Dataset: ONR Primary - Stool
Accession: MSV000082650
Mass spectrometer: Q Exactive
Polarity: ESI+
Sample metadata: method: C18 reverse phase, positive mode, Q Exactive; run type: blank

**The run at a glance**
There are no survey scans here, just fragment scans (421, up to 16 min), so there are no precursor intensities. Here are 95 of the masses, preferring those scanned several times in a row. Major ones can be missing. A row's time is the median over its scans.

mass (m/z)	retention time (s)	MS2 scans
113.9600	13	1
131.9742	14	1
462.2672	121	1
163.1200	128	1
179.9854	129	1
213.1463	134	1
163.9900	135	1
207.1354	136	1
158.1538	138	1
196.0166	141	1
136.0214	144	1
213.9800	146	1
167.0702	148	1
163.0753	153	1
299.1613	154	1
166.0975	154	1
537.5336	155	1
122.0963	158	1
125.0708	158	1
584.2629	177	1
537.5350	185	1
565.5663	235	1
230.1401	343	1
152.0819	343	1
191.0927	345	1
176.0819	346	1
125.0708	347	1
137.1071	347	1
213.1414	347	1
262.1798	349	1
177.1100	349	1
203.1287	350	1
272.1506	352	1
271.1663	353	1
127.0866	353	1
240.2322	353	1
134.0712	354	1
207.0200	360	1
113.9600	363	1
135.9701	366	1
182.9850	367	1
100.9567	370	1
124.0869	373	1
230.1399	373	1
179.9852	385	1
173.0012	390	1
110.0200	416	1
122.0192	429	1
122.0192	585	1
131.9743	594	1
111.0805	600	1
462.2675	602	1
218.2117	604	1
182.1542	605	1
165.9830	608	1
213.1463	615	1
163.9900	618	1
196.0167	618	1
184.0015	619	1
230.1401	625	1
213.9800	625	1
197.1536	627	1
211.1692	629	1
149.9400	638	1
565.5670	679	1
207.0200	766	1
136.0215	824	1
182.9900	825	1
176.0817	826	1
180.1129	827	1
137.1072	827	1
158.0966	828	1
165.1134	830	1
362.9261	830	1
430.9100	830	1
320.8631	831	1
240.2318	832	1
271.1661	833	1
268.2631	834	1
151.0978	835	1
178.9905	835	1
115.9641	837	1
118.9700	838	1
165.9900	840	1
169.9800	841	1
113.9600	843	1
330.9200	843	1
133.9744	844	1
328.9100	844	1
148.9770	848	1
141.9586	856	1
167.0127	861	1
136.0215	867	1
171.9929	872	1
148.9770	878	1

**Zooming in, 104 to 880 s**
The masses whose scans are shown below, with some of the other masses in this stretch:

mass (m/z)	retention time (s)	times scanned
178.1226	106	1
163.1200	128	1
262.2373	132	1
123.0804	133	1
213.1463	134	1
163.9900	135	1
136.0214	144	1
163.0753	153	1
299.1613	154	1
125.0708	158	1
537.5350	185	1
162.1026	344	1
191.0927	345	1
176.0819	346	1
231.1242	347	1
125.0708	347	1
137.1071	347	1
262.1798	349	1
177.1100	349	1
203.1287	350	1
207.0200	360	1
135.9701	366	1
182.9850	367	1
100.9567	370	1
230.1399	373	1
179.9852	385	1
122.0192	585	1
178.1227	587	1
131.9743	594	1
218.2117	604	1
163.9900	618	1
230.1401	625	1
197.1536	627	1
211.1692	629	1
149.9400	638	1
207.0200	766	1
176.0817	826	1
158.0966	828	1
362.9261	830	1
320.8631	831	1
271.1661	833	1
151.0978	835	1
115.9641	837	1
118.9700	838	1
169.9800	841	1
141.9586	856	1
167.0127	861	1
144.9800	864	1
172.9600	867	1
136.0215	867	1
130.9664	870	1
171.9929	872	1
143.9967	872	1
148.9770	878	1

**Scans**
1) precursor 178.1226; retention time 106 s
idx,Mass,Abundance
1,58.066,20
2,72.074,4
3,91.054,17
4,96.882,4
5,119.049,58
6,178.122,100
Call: Composition C11H16NO+; not identified further. Likely class: Benzene and substituted derivatives.
Chance of each structure for C11H16NO [M]+: (3-formylphenyl)methyl-trimethylazanium, C[N+](C)(C)Cc1cccc(C=O)c1, p=18%; (2-formylphenyl)methyl-trimethylazanium, C[N+](C)(C)Cc1ccccc1C=O, p=18%; trimethyl(phenacyl)azanium, C[N+](C)(C)CC(=O)c1ccccc1, p=16%; (4-formylphenyl)methyl-trimethylazanium, C[N+](C)(C)Cc1ccc(C=O)cc1, p=4%; something else, p=44%
Peak formulas, by exact mass: 58.066 = C3H8N+; 91.054 = C7H7+ (C4H9NO lost); 119.049 = C8H7O+ (C3H9N lost); 178.122 = C11H16NO+ precursor

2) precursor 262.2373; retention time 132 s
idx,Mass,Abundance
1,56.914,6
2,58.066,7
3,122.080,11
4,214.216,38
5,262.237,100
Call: Likely formula C14H31NO3 ([M+H]+, ion C14H32NO3+).
Peak formulas, by exact mass: 58.066 = C3H8N+; 122.080 = C4H12NO3+; 214.216 = C13H28NO+ (CH4O2 lost); 262.237 = C14H32NO3+ precursor

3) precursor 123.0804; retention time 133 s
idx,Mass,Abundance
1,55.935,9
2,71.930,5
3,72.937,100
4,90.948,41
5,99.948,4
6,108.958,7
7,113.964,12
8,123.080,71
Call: Tentative composition C8H11O+. May be an in-source fragment. Some main peaks are unassigned, so the spectrum may be mixed.

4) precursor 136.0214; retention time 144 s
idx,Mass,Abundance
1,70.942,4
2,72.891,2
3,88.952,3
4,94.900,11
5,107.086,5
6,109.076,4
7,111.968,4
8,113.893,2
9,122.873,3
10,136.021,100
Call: Reads as inorganic or metal-containing ion. A better scan would help confirm this.

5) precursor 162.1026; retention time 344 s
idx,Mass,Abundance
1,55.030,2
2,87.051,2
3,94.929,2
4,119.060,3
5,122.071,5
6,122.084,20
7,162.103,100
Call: Composition C9H12N3+; not identified further.
Peak formulas, by exact mass: 55.030 = C2H3N2+; 119.060 = C7H7N2+ (C2H5N lost); 122.071 = C6H8N3+ (C3H4 lost); 122.084 = C7H10N2+•; 162.103 = C9H12N3+ precursor

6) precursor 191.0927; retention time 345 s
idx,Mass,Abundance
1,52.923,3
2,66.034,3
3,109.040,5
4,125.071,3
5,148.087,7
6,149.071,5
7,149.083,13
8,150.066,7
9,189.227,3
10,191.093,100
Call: Composition C9H11N4O+; not identified further.
Peak formulas, by exact mass: 66.034 = C4H4N+; 109.040 = C5H5N2O+ (C4H6N2 lost); 125.071 = C6H9N2O+ (C3H2N2 lost); 148.087 = C8H10N3+ (HNCO lost); 149.071 = C8H9N2O+ (CH2N2 lost); 149.083 = C7H9N4+ (C2H2O lost); 150.066 = C7H8N3O+ (C2H3N lost); 191.093 = C9H11N4O+ precursor

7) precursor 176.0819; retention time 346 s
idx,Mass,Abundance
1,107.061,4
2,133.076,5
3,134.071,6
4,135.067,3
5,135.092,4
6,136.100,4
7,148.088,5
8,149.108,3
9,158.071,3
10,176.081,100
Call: Composition C9H10N3O+; not identified further.
Peak formulas, by exact mass: 107.061 = C6H7N2+ (C3H3NO lost); 133.076 = C8H9N2+ (HNCO lost); 134.071 = C7H8N3+ (C2H2O lost); 135.067 = C8H9NO+•; 148.088 = C8H10N3+ (CO lost); 158.071 = C9H8N3+ (H2O lost); 176.081 = C9H10N3O+ precursor

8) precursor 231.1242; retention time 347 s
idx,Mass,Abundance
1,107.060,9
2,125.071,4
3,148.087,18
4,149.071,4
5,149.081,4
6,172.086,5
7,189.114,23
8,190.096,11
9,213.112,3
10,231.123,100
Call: Composition C12H15N4O+; not identified further.
Peak formulas, by exact mass: 107.060 = C6H7N2+; 125.071 = C6H9N2O+; 148.087 = C8H10N3+ (C4H5NO lost); 149.071 = C8H9N2O+ (C4H6N2 lost); 149.081 = C7H9N4+ (C5H6O lost); 172.086 = C10H10N3+ (C2H5NO lost); 189.114 = C10H13N4+ (C2H2O lost); 231.123 = C12H15N4O+ precursor

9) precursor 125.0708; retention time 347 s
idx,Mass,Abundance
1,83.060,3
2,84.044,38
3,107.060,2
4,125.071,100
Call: Composition C6H9N2O+; not identified further.
Peak formulas, by exact mass: 83.060 = C4H7N2+ (C2H2O lost); 84.044 = C4H6NO+ (C2H3N lost); 107.060 = C6H7N2+ (H2O lost); 125.071 = C6H9N2O+ precursor

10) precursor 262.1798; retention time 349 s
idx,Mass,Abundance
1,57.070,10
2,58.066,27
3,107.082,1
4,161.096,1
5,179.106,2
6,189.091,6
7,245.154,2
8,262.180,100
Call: Composition C16H24NO2+; not identified further.
Peak formulas, by exact mass: 57.070 = C4H9+; 58.066 = C3H8N+; 161.096 = C11H13O+; 179.106 = C11H15O2+ (C5H9N lost); 189.091 = C12H13O2+ (C4H11N lost); 245.154 = C16H21O2+ (NH3 lost); 262.180 = C16H24NO2+ precursor

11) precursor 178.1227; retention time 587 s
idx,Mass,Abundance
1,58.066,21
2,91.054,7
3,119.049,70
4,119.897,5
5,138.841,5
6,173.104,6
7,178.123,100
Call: Composition C11H16NO+; not identified further.
Chance of each structure for C11H16NO [M]+: (3-formylphenyl)methyl-trimethylazanium, C[N+](C)(C)Cc1cccc(C=O)c1, p=18%; (2-formylphenyl)methyl-trimethylazanium, C[N+](C)(C)Cc1ccccc1C=O, p=18%; trimethyl(phenacyl)azanium, C[N+](C)(C)CC(=O)c1ccccc1, p=16%; (4-formylphenyl)methyl-trimethylazanium, C[N+](C)(C)Cc1ccc(C=O)cc1, p=4%; something else, p=44%
Peak formulas, by exact mass: 58.066 = C3H8N+; 91.054 = C7H7+ (C4H9NO lost); 119.049 = C8H7O+ (C3H9N lost); 178.123 = C11H16NO+ precursor

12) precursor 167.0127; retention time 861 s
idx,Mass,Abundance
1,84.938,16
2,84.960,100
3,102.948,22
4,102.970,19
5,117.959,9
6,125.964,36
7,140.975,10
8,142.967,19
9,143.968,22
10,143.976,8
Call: Reads as inorganic or metal-containing ion.

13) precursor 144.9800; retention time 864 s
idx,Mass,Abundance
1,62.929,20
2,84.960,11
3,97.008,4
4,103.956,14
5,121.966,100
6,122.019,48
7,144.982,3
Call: Reads as inorganic or metal-containing ion.

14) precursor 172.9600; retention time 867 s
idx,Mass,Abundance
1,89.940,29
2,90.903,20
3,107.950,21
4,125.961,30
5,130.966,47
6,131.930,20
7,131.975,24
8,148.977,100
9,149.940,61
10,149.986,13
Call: Reads as inorganic or metal-containing ion.

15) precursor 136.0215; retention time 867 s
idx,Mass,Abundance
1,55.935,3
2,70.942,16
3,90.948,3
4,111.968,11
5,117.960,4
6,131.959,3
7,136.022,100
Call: Reads as inorganic or metal-containing ion.

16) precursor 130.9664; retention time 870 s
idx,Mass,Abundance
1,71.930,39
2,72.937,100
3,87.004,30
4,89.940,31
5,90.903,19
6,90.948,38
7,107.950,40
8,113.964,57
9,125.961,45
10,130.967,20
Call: Reads as inorganic or metal-containing ion.

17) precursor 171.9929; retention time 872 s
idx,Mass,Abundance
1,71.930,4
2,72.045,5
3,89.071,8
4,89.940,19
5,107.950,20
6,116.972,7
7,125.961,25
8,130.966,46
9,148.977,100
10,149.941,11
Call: Reads as inorganic or metal-containing ion.

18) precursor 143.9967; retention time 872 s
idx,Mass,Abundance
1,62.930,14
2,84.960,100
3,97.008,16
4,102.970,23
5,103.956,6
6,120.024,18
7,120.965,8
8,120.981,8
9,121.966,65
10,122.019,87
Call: Reads as inorganic or metal-containing ion. A better scan would help confirm this.

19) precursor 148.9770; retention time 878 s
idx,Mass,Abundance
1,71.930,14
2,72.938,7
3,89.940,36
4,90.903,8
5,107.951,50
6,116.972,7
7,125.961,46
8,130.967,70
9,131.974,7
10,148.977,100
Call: Reads as inorganic or metal-containing ion.

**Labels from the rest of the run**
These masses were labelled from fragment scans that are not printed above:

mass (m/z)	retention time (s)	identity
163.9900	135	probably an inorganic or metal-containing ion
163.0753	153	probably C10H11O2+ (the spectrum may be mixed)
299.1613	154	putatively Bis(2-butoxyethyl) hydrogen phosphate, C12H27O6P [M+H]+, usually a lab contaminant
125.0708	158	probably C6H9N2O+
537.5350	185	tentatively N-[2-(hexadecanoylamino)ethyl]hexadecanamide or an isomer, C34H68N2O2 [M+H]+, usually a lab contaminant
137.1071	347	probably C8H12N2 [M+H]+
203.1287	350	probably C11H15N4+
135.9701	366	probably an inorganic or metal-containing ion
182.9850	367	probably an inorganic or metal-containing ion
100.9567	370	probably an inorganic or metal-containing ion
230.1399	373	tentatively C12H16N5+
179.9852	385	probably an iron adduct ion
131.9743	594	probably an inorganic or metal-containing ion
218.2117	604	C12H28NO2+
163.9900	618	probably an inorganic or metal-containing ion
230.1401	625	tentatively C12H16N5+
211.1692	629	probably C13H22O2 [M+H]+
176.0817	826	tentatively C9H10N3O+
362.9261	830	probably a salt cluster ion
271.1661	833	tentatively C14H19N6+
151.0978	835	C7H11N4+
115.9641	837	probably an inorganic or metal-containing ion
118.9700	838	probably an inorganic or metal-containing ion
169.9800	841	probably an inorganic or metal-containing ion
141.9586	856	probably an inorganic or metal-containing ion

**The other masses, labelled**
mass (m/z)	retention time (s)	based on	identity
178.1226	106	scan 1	C11H16NO+
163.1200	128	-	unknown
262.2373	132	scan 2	probably C14H31NO3 [M+H]+
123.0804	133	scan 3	tentatively C8H11O+ (the spectrum may be mixed)
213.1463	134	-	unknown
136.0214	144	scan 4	probably an inorganic or metal-containing ion
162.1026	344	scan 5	C9H12N3+
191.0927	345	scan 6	C9H11N4O+
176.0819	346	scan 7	C9H10N3O+
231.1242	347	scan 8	C12H15N4O+
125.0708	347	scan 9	C6H9N2O+
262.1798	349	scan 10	C16H24NO2+
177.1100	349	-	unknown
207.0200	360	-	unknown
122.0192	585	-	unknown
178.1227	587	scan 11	C11H16NO+
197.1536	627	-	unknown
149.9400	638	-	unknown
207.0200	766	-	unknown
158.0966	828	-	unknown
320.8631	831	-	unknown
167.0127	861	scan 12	probably an inorganic or metal-containing ion
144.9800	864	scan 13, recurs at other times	probably an inorganic or metal-containing ion (perhaps background, or a peak's tail)
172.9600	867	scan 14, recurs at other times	probably an inorganic or metal-containing ion (perhaps background, or a peak's tail)
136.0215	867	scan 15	probably an inorganic or metal-containing ion
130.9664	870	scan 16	probably an inorganic or metal-containing ion
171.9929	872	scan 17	probably an inorganic or metal-containing ion
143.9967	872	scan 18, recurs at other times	probably an inorganic or metal-containing ion (perhaps background, or a peak's tail)
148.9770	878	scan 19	probably an inorganic or metal-containing ion